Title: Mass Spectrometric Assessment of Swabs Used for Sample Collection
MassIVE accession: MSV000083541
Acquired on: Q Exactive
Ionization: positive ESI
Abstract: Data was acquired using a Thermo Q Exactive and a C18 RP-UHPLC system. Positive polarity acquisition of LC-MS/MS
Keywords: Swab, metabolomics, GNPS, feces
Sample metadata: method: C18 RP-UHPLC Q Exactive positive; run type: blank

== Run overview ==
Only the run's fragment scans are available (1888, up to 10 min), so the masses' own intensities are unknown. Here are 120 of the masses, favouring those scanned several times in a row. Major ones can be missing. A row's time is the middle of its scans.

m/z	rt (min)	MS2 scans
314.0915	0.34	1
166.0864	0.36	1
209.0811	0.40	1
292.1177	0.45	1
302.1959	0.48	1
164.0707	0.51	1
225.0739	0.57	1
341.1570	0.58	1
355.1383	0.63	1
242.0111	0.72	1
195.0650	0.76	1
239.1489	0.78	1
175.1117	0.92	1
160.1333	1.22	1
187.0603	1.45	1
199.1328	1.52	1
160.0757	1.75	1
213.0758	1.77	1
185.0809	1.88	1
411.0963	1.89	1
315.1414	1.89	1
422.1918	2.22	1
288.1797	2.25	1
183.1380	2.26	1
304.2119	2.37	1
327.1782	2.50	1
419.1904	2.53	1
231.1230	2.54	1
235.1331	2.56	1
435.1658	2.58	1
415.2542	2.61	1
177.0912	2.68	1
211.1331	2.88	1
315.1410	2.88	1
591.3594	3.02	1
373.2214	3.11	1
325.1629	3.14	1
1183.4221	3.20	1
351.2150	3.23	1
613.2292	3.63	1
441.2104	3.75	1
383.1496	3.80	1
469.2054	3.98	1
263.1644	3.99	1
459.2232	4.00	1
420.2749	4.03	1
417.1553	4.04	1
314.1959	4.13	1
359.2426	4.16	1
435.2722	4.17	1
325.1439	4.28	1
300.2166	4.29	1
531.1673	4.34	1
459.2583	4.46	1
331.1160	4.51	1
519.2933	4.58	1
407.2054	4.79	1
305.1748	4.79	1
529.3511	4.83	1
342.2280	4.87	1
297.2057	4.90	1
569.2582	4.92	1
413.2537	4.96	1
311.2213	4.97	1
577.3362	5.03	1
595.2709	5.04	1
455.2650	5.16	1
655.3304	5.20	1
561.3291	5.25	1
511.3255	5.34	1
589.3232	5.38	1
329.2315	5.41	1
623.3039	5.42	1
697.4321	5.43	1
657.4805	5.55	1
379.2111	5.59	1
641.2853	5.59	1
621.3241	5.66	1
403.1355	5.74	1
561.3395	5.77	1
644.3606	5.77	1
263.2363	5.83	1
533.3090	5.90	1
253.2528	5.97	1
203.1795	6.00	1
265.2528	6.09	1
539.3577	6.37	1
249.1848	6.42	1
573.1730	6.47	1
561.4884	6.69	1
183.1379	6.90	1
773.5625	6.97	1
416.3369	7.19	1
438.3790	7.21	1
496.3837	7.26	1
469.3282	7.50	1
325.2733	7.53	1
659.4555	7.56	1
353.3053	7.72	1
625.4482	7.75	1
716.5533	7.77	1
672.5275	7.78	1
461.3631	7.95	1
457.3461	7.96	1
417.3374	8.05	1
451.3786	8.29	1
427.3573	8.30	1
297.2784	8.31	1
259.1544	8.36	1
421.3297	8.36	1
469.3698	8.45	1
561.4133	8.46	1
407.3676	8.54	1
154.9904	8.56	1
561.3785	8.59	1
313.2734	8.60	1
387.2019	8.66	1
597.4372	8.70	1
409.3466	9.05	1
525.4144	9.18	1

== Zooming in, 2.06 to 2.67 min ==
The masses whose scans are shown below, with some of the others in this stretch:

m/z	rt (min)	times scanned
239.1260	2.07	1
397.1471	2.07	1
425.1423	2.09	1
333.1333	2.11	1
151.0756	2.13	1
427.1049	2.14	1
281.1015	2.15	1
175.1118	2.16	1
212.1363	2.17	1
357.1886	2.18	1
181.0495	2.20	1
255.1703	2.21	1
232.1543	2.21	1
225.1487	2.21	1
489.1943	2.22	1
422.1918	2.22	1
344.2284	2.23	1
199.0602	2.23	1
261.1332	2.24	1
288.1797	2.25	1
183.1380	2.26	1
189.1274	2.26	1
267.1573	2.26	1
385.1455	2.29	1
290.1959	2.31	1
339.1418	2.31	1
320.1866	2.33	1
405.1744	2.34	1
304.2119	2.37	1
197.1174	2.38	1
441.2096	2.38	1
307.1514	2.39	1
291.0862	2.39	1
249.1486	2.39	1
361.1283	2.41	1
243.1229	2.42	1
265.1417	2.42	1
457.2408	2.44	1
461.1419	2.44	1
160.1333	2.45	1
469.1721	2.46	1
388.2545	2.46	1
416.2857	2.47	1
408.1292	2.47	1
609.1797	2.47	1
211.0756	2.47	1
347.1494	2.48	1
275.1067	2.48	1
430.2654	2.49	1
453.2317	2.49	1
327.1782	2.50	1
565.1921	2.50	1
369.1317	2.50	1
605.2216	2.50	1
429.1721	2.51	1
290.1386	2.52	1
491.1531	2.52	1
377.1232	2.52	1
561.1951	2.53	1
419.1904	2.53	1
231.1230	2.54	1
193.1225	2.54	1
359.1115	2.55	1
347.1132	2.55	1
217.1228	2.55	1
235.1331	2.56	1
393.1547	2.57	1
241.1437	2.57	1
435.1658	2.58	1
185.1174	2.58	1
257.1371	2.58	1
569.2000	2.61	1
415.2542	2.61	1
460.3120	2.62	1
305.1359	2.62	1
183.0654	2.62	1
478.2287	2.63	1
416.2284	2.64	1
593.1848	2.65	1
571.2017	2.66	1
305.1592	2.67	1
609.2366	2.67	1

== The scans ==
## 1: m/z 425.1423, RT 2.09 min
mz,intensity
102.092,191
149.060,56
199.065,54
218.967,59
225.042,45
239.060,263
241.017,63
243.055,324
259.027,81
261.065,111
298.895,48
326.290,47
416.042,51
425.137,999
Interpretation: By mass alone: 102.092 C5H12NO+.

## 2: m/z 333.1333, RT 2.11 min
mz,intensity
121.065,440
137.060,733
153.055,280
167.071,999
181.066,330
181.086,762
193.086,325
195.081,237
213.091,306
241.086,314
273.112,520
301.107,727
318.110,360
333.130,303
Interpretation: Ion formula C18H21O6+; adduct and structure open.
Fragment ions: 121.065 C8H9O+; 137.060 C8H9O2+; 153.055 C8H9O3+; 167.071 C9H11O3+; 181.066 C13H9O+; 181.086 C10H13O3+; 193.086 C11H13O3+; 195.081 C14H11O+; 213.091 C14H13O2+; 241.086 C15H13O3+ (loss of C3H8O3); 273.112 C16H17O4+ (loss of C2H4O2); 301.107 C17H17O5+ (loss of CH4O); 318.110 C17H18O6+•; 333.130 C18H21O6+ precursor

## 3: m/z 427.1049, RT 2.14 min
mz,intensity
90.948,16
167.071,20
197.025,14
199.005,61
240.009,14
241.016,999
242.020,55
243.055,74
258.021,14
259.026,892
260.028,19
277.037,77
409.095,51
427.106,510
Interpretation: Formula candidates: C18H20N4NaO5S+, score 0.15.

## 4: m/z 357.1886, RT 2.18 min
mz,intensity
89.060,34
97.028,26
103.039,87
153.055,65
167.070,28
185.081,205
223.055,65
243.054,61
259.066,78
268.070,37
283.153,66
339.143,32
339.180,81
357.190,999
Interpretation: By mass alone: 103.039 C4H7O3+, 89.060 C4H9O2+.

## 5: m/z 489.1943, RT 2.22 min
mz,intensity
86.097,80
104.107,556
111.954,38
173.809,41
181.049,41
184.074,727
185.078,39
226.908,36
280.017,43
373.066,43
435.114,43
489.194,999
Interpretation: By mass alone: 104.107 C5H14NO+, 86.097 C5H12N+.

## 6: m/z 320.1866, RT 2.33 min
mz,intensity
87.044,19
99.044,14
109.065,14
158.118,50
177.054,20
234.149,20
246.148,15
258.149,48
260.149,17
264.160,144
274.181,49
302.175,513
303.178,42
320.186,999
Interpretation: Ion formula probably C18H26NO4+. A better scan would help confirm this.
Fragment ions: 158.118 C8H16NO2+; 258.149 C16H20NO2+ (loss of C2H6O2); 264.160 C15H22NO3+ (loss of C3H4O); 274.181 C17H24NO2+ (loss of CH2O2); 302.175 C18H24NO3+ (loss of H2O); 320.186 C18H26NO4+ precursor
Candidates for C18H25NO4 [M+H]+, with the chance of each: CC1=CC2(CCCCN3C(C4CC(C)C(=O)O4)CCC32)OC1=O, p=16%; none of these, p=84%

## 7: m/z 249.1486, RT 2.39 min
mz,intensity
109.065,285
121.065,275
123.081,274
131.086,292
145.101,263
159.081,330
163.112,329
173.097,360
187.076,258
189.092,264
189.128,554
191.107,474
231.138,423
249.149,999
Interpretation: Ion formula C15H21O3+; adduct and structure open.
Fragment ions: 109.065 C7H9O+; 121.065 C8H9O+; 131.086 C10H11+; 145.101 C11H13+; 159.081 C11H11O+ (loss of C4H10O2); 163.112 C11H15O+ (loss of C4H6O2); 173.097 C12H13O+ (loss of C3H8O2); 187.076 C12H11O2+; 189.092 C12H13O2+ (loss of C3H8O); 189.128 C13H17O+ (loss of C2H4O2); 191.107 C12H15O2+ (loss of C3H6O); 231.138 C15H19O2+ (loss of H2O); 249.149 C15H21O3+ precursor

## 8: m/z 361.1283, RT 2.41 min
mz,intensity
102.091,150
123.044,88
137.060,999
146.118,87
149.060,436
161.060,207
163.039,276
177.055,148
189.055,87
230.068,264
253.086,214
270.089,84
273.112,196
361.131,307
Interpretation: Ion C19H21O7+, likely [M+H]+ of C19H20O7; structure open.
Fragment ions: 123.044 C7H7O2+; 137.060 C8H9O2+; 149.060 C9H9O2+; 161.060 C10H9O2+; 163.039 C9H7O3+; 177.055 C10H9O3+; 189.055 C11H9O3+; 253.086 C16H13O3+; 273.112 C16H17O4+ (loss of C3H4O3); 361.131 C19H21O7+ precursor

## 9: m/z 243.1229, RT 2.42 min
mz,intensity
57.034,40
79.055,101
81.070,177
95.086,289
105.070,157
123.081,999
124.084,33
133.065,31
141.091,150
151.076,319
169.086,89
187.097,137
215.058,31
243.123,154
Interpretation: Ion formula C12H19O5+; adduct and structure open.
Fragment ions: 57.034 C3H5O+; 79.055 C6H7+; 81.070 C6H9+; 95.086 C7H11+; 105.070 C8H9+; 141.091 C8H13O2+; 151.076 C9H11O2+ (loss of C3H8O3); 169.086 C9H13O3+ (loss of C3H6O2); 187.097 C9H15O4+ (loss of C3H4O); 243.123 C12H19O5+ precursor

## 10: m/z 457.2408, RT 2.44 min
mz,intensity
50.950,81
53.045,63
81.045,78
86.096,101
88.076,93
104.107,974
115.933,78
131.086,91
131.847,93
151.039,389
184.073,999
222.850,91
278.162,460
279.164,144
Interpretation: By mass alone: 131.086 C10H11+, 104.107 C5H14NO+, 88.076 C4H10NO+, 86.096 C5H12N+, 81.045 C4H5N2+.

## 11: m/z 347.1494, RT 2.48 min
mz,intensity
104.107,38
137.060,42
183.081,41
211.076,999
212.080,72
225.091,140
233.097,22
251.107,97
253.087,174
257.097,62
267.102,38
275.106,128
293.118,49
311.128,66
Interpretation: [M+H]+ of C19H22O6; a weak lead is Oc1ccc2cc1-c1cc(ccc1O)CC(O)C(O)CC(O)C(O)C2 or something close to it.
Fragment ions: 137.060 C8H9O2+; 183.081 C13H11O+; 211.076 C14H11O2+; 225.091 C15H13O2+; 251.107 C17H15O2+; 253.087 C16H13O3+; 257.097 C19H13O+; 275.106 C19H15O2+; 293.118 C19H17O3+ (loss of 3 H2O); 311.128 C19H19O4+ (loss of 2 H2O)
Candidates for C19H22O6 [M+H]+, with the chance of each: Oc1ccc2cc1-c1cc(ccc1O)CC(O)C(O)CC(O)C(O)C2, p=35%; Oc1ccc2cc1-c1cc(ccc1O)CC(O)C(O)C(O)CC(O)C2, p=11%; none of these, p=54%

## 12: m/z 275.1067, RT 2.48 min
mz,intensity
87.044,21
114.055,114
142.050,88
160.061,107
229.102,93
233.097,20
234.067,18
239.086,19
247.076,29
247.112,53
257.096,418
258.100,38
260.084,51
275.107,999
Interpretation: Ion formula probably C19H15O2+.
Fragment ions: 87.044 C4H7O2+; 229.102 C18H13+ (loss of CH2O2); 233.097 C17H13O+ (loss of C2H2O); 239.086 C19H11+ (loss of 2 H2O); 247.076 C17H11O2+ (loss of C2H4); 247.112 C18H15O+ (loss of CO); 257.096 C19H13O+ (loss of H2O); 260.084 C18H12O2+•; 275.107 C19H15O2+ precursor

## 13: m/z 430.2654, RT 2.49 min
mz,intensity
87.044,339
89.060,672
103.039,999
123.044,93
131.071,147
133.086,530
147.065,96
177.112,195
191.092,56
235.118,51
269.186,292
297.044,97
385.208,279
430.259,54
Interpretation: Ion C18H40NO10+, likely [M+NH4]+ of C18H36O10; structure open.
Fragment ions: 87.044 C4H7O2+; 89.060 C4H9O2+; 103.039 C4H7O3+; 123.044 C7H7O2+; 131.071 C6H11O3+; 147.065 C6H11O4+; 177.112 C8H17O4+; 191.092 C8H15O5+; 235.118 C10H19O6+; 385.208 C16H33O10+ (loss of C2H7N)
Candidates for C18H36O10 [M+NH4]+, with the chance of each: CCOC(=O)COCCOCCOCCOCCOCCOCCOCCO, p=35%; COC(=O)CCOCCOCCOCCOCCOCCOCCOCCO, p=13%; none of these, p=52%

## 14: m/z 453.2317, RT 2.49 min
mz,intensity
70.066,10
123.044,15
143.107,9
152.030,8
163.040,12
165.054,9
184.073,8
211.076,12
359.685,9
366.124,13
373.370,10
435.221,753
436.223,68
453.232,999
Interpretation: Ion C19H34N4NaO7+, likely [M+Na]+ of C19H34N4O7; structure open. Another ion of the same compound would help confirm this.
Fragment ions: 435.221 C19H32N4NaO6+ (loss of H2O); 453.232 C19H34N4NaO7+ precursor

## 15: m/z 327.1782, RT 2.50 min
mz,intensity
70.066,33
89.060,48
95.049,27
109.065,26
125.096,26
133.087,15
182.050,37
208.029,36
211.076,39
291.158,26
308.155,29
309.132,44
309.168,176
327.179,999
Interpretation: Neutral losses: H2O to 309.168, 2 H2O to 291.158. By mass alone: 109.065 C7H9O+, 95.049 C6H7O+, 89.060 C4H9O2+, 70.066 C4H8N+.

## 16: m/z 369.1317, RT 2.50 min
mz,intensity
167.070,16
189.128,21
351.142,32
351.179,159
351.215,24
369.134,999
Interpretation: Appears at about the same time as scan 11, and together they fit one molecule, C19H22O6, as [M+H]+ there and [M+Na]+ here. The ion is then C19H22NaO6+.

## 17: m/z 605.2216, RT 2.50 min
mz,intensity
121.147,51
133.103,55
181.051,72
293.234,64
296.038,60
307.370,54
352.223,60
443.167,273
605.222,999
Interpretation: Ion formula probably C28H38NaO13+.
Fragment ions: 181.051 C9H9O4+; 296.038 C9H12O11+•; 443.167 C22H28NaO8+; 605.222 C28H38NaO13+ precursor

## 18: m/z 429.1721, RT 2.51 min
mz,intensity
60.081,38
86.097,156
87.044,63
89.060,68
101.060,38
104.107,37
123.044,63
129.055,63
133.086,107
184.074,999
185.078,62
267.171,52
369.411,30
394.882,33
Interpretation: By mass alone: 129.055 C6H9O3+, 89.060 C4H9O2+, 87.044 C4H7O2+, 86.097 C5H12N+.

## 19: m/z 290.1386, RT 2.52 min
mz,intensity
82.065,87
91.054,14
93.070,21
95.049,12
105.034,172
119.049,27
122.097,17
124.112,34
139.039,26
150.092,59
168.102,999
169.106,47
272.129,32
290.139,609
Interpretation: [M+H]+, C16H19NO4, CN1C2CCC1C(C(=O)O)C(OC(=O)c1ccccc1)C2, Benzoylecgonine [level 2].
Fragment ions: 82.065 C5H8N+; 91.054 C7H7+; 93.070 C7H9+; 105.034 C7H5O+ benzoyl; 119.049 C8H7O+; 122.097 C8H12N+; 124.112 C8H14N+; 150.092 C9H12NO+; 168.102 C9H14NO2+; 272.129 C16H18NO3+ (loss of H2O); 290.139 C16H20NO4+ precursor

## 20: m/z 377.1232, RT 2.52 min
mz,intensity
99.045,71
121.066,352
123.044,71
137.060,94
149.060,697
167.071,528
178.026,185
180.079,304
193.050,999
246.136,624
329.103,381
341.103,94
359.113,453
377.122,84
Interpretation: Ion C19H21O8+, likely [M+H]+ of C19H20O8; structure open.
Fragment ions: 99.045 C5H7O2+; 121.066 C8H9O+; 123.044 C7H7O2+; 137.060 C8H9O2+; 149.060 C9H9O2+; 167.071 C9H11O3+; 178.026 C9H6O4+•; 180.079 C10H12O3+•; 193.050 C10H9O4+; 329.103 C18H17O6+ (loss of CH4O2); 341.103 C19H17O6+ (loss of 2 H2O); 359.113 C19H19O7+ (loss of H2O); 377.122 C19H21O8+ precursor

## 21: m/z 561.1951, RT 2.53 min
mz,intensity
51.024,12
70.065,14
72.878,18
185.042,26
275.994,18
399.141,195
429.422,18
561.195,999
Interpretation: Ion formula probably C26H34NaO12+.
Fragment ions: 185.042 C6H10NaO5+; 399.141 C20H24NaO7+; 561.195 C26H34NaO12+ precursor
Candidates for C26H34O12 [M+Na]+, with the chance of each: Diosbulbinoside F, COC(=O)C1CC(O)CC2C1=C(OC1OC(CO)C(O)C(O)C1O)CC1C(=O)OC(c3ccoc3)CC12C, p=20%; borapetoside A, CC12CC(c3ccoc3)OC(=O)C1CC1OC(=O)C3(O)C(OC4OC(CO)C(O)C(O)C4O)CCC2C13C, p=3%; none of these, p=77%

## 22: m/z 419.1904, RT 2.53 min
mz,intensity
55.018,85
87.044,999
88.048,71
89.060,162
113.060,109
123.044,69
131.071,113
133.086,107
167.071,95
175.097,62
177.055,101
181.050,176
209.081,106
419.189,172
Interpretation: Formula candidates: C19H31O10+, score 0.77. Top candidate: [M+H]+ of C19H30O10. If C19H31O10+: assigned product ions: 209.081 C11H13O4+, 181.050 C9H9O4+, 177.055 C10H9O3+, 175.097 C8H15O4+, 167.071 C9H11O3+, 131.071 C6H11O3+, 123.044 C7H7O2+, 113.060 C6H9O2+, 89.060 C4H9O2+, 87.044 C4H7O2+, 55.018 C3H3O+.

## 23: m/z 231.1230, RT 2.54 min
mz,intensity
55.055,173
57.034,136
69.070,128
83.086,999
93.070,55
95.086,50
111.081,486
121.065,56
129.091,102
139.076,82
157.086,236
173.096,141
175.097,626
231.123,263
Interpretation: Ion formula C11H19O5+; adduct and structure open.
Fragment ions: 55.055 C4H7+; 57.034 C3H5O+; 69.070 C5H9+; 83.086 C6H11+; 93.070 C7H9+; 95.086 C7H11+; 111.081 C7H11O+; 121.065 C8H9O+; 129.091 C7H13O2+; 139.076 C8H11O2+ (loss of C3H8O3); 157.086 C8H13O3+ (loss of C3H6O2); 175.097 C8H15O4+ (loss of C3H4O); 231.123 C11H19O5+ precursor
Candidates for C11H18O5 [M+H]+, with the chance of each: 8-(oxiran-2-ylmethoxy)-8-oxooctanoic acid, O=C(O)CCCCCCC(=O)OCC1CO1, p=24%; O=C1CCCCCCC(=O)OC(CO)CO1 (in silico), p=3%; none of these, p=73%

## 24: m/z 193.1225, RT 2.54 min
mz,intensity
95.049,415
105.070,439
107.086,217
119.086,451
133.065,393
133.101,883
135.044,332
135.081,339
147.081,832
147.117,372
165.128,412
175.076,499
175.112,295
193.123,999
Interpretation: Ion formula C12H17O2+; adduct and structure open.
Fragment ions: 95.049 C6H7O+ (loss of C6H10O); 105.070 C8H9+ (loss of C4H8O2); 107.086 C8H11+ (loss of C4H6O2); 119.086 C9H11+ (loss of C3H6O2); 133.065 C9H9O+ (loss of C3H8O); 135.044 C8H7O2+ (loss of C4H10); 147.081 C10H11O+ (loss of C2H6O); 147.117 C11H15+ (loss of CH2O2); 165.128 C11H17O+ (loss of CO); 175.112 C12H15O+ (loss of H2O); 193.123 C12H17O2+ precursor

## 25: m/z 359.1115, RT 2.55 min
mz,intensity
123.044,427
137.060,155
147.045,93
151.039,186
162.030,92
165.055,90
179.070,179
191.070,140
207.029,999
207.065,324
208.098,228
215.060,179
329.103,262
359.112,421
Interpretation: Appears at about the same time as scan 20, and together they fit one molecule, C19H20O8, as [M+H]+ there and [M+H-H2O]+ here. So this ion is probably C19H19O7+.
Fragment ions: 123.044 C7H7O2+; 137.060 C8H9O2+; 147.045 C9H7O2+; 151.039 C8H7O3+; 165.055 C9H9O3+; 179.070 C10H11O3+; 191.070 C11H11O3+; 207.029 C10H7O5+; 207.065 C11H11O4+; 329.103 C18H17O6+ (loss of CH2O); 359.112 C19H19O7+ precursor

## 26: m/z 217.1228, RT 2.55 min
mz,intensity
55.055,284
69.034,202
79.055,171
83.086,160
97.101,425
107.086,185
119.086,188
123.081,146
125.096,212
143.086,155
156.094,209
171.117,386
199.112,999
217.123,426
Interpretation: Ion formula C14H17O2+; adduct and structure open.
Fragment ions: 55.055 C4H7+; 69.034 C4H5O+; 79.055 C6H7+; 83.086 C6H11+; 97.101 C7H13+; 107.086 C8H11+; 119.086 C9H11+ (loss of C5H6O2); 143.086 C11H11+ (loss of C3H6O2); 156.094 C12H12+•; 171.117 C13H15+ (loss of CH2O2); 199.112 C14H15O+ (loss of H2O); 217.123 C14H17O2+ precursor

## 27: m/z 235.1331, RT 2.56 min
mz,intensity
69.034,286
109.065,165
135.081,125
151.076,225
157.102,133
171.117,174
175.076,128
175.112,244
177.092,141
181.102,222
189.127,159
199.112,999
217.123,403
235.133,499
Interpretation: Ion C14H19O3+, likely [M+H]+ of C14H18O3; structure open.
Fragment ions: 69.034 C4H5O+; 109.065 C7H9O+; 151.076 C9H11O2+ (loss of C5H8O); 157.102 C12H13+ (loss of C2H6O3); 171.117 C13H15+ (loss of CH2O2 + H2O); 175.076 C11H11O2+ (loss of C3H8O); 175.112 C12H15O+ (loss of C2H4O2); 177.092 C11H13O2+ (loss of C3H6O); 181.102 C14H13+ (loss of 3 H2O); 189.127 C13H17O+ (loss of CH2O2); 199.112 C14H15O+ (loss of 2 H2O); 217.123 C14H17O2+ (loss of H2O); 235.133 C14H19O3+ precursor

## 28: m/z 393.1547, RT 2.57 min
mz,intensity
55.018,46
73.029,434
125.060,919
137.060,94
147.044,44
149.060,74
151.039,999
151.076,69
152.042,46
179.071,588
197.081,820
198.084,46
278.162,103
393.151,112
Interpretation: Ion formula C20H25O8+; adduct and structure open. Likely class: Organooxygen compounds.
Fragment ions: 55.018 C3H3O+; 73.029 C3H5O2+; 125.060 C7H9O2+; 137.060 C8H9O2+; 147.044 C9H7O2+; 149.060 C9H9O2+; 151.039 C8H7O3+; 151.076 C9H11O2+; 179.071 C10H11O3+; 197.081 C10H13O4+; 393.151 C20H25O8+ precursor

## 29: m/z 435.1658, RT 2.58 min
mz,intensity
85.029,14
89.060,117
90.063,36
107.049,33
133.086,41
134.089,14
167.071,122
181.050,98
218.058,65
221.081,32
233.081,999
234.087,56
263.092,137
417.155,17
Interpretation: Ion C22H27O9+, likely [M+H]+ of C22H26O9; structure open.
Fragment ions: 89.060 C4H9O2+; 167.071 C9H11O3+; 181.050 C9H9O4+; 233.081 C13H13O4+; 263.092 C14H15O5+
Candidates for C22H26O9 [M+H]+, with the chance of each: Ciwujiatone, COc1cc(C(=O)C2COC(c3cc(OC)c(O)c(OC)c3)C2CO)cc(OC)c1O, p=35%; none of these, p=65%

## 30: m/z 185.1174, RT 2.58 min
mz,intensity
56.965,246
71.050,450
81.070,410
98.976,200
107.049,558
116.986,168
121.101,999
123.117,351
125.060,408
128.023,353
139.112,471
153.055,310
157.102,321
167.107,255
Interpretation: Ion C10H17O3+, likely [M+H]+ of C10H16O3; structure open.
Fragment ions: 71.050 C4H7O+; 81.070 C6H9+; 107.049 C7H7O+; 123.117 C9H15+ (loss of CH2O3); 125.060 C7H9O2+ (loss of C3H8O); 139.112 C9H15O+ (loss of CH2O2); 167.107 C10H15O2+ (loss of H2O)

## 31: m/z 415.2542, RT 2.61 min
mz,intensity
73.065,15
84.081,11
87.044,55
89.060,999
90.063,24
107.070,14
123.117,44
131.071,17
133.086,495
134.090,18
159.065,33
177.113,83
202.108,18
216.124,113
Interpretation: C18H38O10, [M+H]+: Nonaethylene glycol or an isomer (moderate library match). OCCOCCOCCOCCOCCOCCOCCOCCOCCO.
Fragment ions: 87.044 C4H7O2+; 89.060 C4H9O2+; 107.070 C4H11O3+; 131.071 C6H11O3+; 177.113 C8H17O4+

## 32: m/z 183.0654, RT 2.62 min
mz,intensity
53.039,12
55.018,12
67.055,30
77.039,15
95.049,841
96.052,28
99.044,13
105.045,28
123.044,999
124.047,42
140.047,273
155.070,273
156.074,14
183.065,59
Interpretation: Level 2: Syringaldehyde | C9H10O4 | [M+H]+ | COc1cc(C=O)cc(OC)c1O.
Fragment ions: 53.039 C4H5+; 55.018 C3H3O+; 67.055 C5H7+; 77.039 C6H5+ phenyl; 95.049 C6H7O+ (loss of C3H4O3); 123.044 C7H7O2+ (loss of C2H4O2); 140.047 C7H8O3+•; 155.070 C8H11O3+ (loss of CO); 183.065 C9H11O4+ precursor

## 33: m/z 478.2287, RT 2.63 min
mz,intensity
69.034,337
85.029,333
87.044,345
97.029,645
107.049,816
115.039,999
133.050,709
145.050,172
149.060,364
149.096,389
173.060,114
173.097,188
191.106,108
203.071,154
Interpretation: C21H32O11, [M+NH4]+, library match (level 2). SMILES CC(CCc1ccc(O)cc1)OC1OC(COC2OCC(O)(CO)C2O)C(O)C(O)C1O Regioisomers cannot be ruled out by MS2.
Fragment ions: 69.034 C4H5O+; 85.029 C4H5O2+; 87.044 C4H7O2+; 97.029 C5H5O2+; 107.049 C7H7O+; 115.039 C5H7O3+; 133.050 C5H9O4+; 145.050 C6H9O4+; 149.060 C9H9O2+; 149.096 C10H13O+; 173.060 C11H9O2+; 173.097 C12H13O+; 191.106 C12H15O2+; 203.071 C12H11O3+

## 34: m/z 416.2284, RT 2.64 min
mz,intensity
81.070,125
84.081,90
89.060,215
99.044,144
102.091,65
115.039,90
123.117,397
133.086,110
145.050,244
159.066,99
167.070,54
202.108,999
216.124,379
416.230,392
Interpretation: Ion C20H34NO8+, likely [M+H]+ of C20H33NO8; structure open.
Fragment ions: 81.070 C6H9+; 84.081 C5H10N+; 89.060 C4H9O2+; 99.044 C5H7O2+; 102.091 C5H12NO+; 115.039 C5H7O3+; 123.117 C9H15+; 145.050 C6H9O4+; 159.066 C7H11O4+; 167.070 C9H11O3+; 202.108 C9H16NO4+; 216.124 C10H18NO4+; 416.230 C20H34NO8+ precursor

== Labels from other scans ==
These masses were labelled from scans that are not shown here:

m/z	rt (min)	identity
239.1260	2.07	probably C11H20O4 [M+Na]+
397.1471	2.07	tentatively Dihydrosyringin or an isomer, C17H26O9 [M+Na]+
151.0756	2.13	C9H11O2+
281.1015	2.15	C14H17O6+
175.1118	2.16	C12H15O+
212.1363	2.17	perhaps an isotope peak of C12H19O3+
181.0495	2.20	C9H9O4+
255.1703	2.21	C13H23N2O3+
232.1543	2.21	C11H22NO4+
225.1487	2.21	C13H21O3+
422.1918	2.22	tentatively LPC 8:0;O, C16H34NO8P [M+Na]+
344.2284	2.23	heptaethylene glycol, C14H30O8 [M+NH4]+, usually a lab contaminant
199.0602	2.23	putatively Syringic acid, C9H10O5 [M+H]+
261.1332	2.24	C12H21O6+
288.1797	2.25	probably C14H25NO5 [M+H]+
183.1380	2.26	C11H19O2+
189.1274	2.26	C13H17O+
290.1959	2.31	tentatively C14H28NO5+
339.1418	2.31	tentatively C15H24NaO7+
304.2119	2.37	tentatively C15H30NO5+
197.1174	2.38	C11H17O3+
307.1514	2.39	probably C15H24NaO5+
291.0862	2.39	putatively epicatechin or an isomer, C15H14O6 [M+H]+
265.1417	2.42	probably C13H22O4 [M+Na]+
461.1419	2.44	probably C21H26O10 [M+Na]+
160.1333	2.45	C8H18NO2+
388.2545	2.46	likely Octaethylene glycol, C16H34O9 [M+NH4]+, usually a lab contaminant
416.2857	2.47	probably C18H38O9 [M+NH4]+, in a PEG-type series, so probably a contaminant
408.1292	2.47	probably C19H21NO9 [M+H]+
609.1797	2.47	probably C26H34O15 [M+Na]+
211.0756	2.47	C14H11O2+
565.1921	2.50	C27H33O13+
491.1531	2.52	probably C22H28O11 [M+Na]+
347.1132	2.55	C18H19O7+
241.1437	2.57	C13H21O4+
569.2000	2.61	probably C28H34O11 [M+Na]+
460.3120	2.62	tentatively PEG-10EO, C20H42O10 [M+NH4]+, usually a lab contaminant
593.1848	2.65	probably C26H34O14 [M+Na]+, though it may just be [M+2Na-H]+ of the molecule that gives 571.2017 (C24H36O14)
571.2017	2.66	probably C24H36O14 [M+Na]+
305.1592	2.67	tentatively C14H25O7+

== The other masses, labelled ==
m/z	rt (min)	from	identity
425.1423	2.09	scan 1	unknown
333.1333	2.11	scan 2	C18H21O6+
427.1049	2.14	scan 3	unknown
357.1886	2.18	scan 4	unknown
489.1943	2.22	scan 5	unknown
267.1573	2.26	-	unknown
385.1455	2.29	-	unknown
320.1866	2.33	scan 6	tentatively C18H26NO4+
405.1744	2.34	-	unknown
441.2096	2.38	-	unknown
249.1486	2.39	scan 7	C15H21O3+
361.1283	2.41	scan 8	probably C19H20O7 [M+H]+
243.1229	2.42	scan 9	C12H19O5+
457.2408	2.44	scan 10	unknown
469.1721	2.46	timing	probably [M+H]+ of the molecule that gives 491.1531 (C22H28O11)
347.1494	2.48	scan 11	tentatively Oc1ccc2cc1-c1cc(ccc1O)CC(O)C(O)CC(O)C(O)C2 or an isomer, C19H22O6 [M+H]+
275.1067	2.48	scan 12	tentatively C19H15O2+
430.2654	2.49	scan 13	probably C18H36O10 [M+NH4]+
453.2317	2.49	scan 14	probably C19H34N4O7 [M+Na]+
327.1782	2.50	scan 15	unknown
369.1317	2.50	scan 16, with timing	probably [M+Na]+ of the molecule that gives 347.1494 (tentatively Oc1ccc2cc1-c1cc(ccc1O)CC(O)C(O)CC(O)C(O)C2 or an isomer)
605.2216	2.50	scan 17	tentatively C28H38NaO13+
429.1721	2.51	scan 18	unknown
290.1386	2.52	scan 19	putatively Benzoylecgonine, C16H19NO4 [M+H]+
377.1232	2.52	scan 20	probably C19H20O8 [M+H]+
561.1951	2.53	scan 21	tentatively C26H34NaO12+
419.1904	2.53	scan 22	unknown
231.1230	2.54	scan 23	C11H19O5+
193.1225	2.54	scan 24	C12H17O2+
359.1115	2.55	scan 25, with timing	probably [M+H-H2O]+ of the molecule that gives 377.1232 (C19H20O8)
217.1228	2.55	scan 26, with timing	probably [M+H-H2O]+ of the molecule that gives 235.1331 (C14H18O3)
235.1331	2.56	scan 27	probably C14H18O3 [M+H]+
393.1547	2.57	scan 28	C20H25O8+
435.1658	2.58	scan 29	probably C22H26O9 [M+H]+
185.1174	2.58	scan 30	probably C10H16O3 [M+H]+
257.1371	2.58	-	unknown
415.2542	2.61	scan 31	tentatively Nonaethylene glycol or an isomer, C18H38O10 [M+H]+, usually a lab contaminant
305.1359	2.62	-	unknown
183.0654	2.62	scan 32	putatively Syringaldehyde, C9H10O4 [M+H]+
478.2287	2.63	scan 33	putatively CC(CCc1ccc(O)cc1)OC1OC(COC2OCC(O)(CO)C2O)C(O)C(O)C1O or an isomer, C21H32O11 [M+NH4]+
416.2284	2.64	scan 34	probably C20H33NO8 [M+H]+
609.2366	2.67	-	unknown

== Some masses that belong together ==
- At 2.48 min, 2 masses probably come from one molecule, tentatively Oc1ccc2cc1-c1cc(ccc1O)CC(O)C(O)CC(O)C(O)C2 or an isomer (C19H22O6): 347.1494 [M+H]+ and 369.1317 [M+Na]+.
- At 2.52 min, 2 masses probably come from one molecule, C22H28O11: 491.1531 [M+Na]+ and 469.1721 [M+H]+.
- At 2.52 min, 2 masses probably come from one molecule, C19H20O8: 377.1232 [M+H]+ and 359.1115 [M+H-H2O]+.
- At 2.56 min, 2 masses probably come from one molecule, C14H18O3: 235.1331 [M+H]+ and 217.1228 [M+H-H2O]+.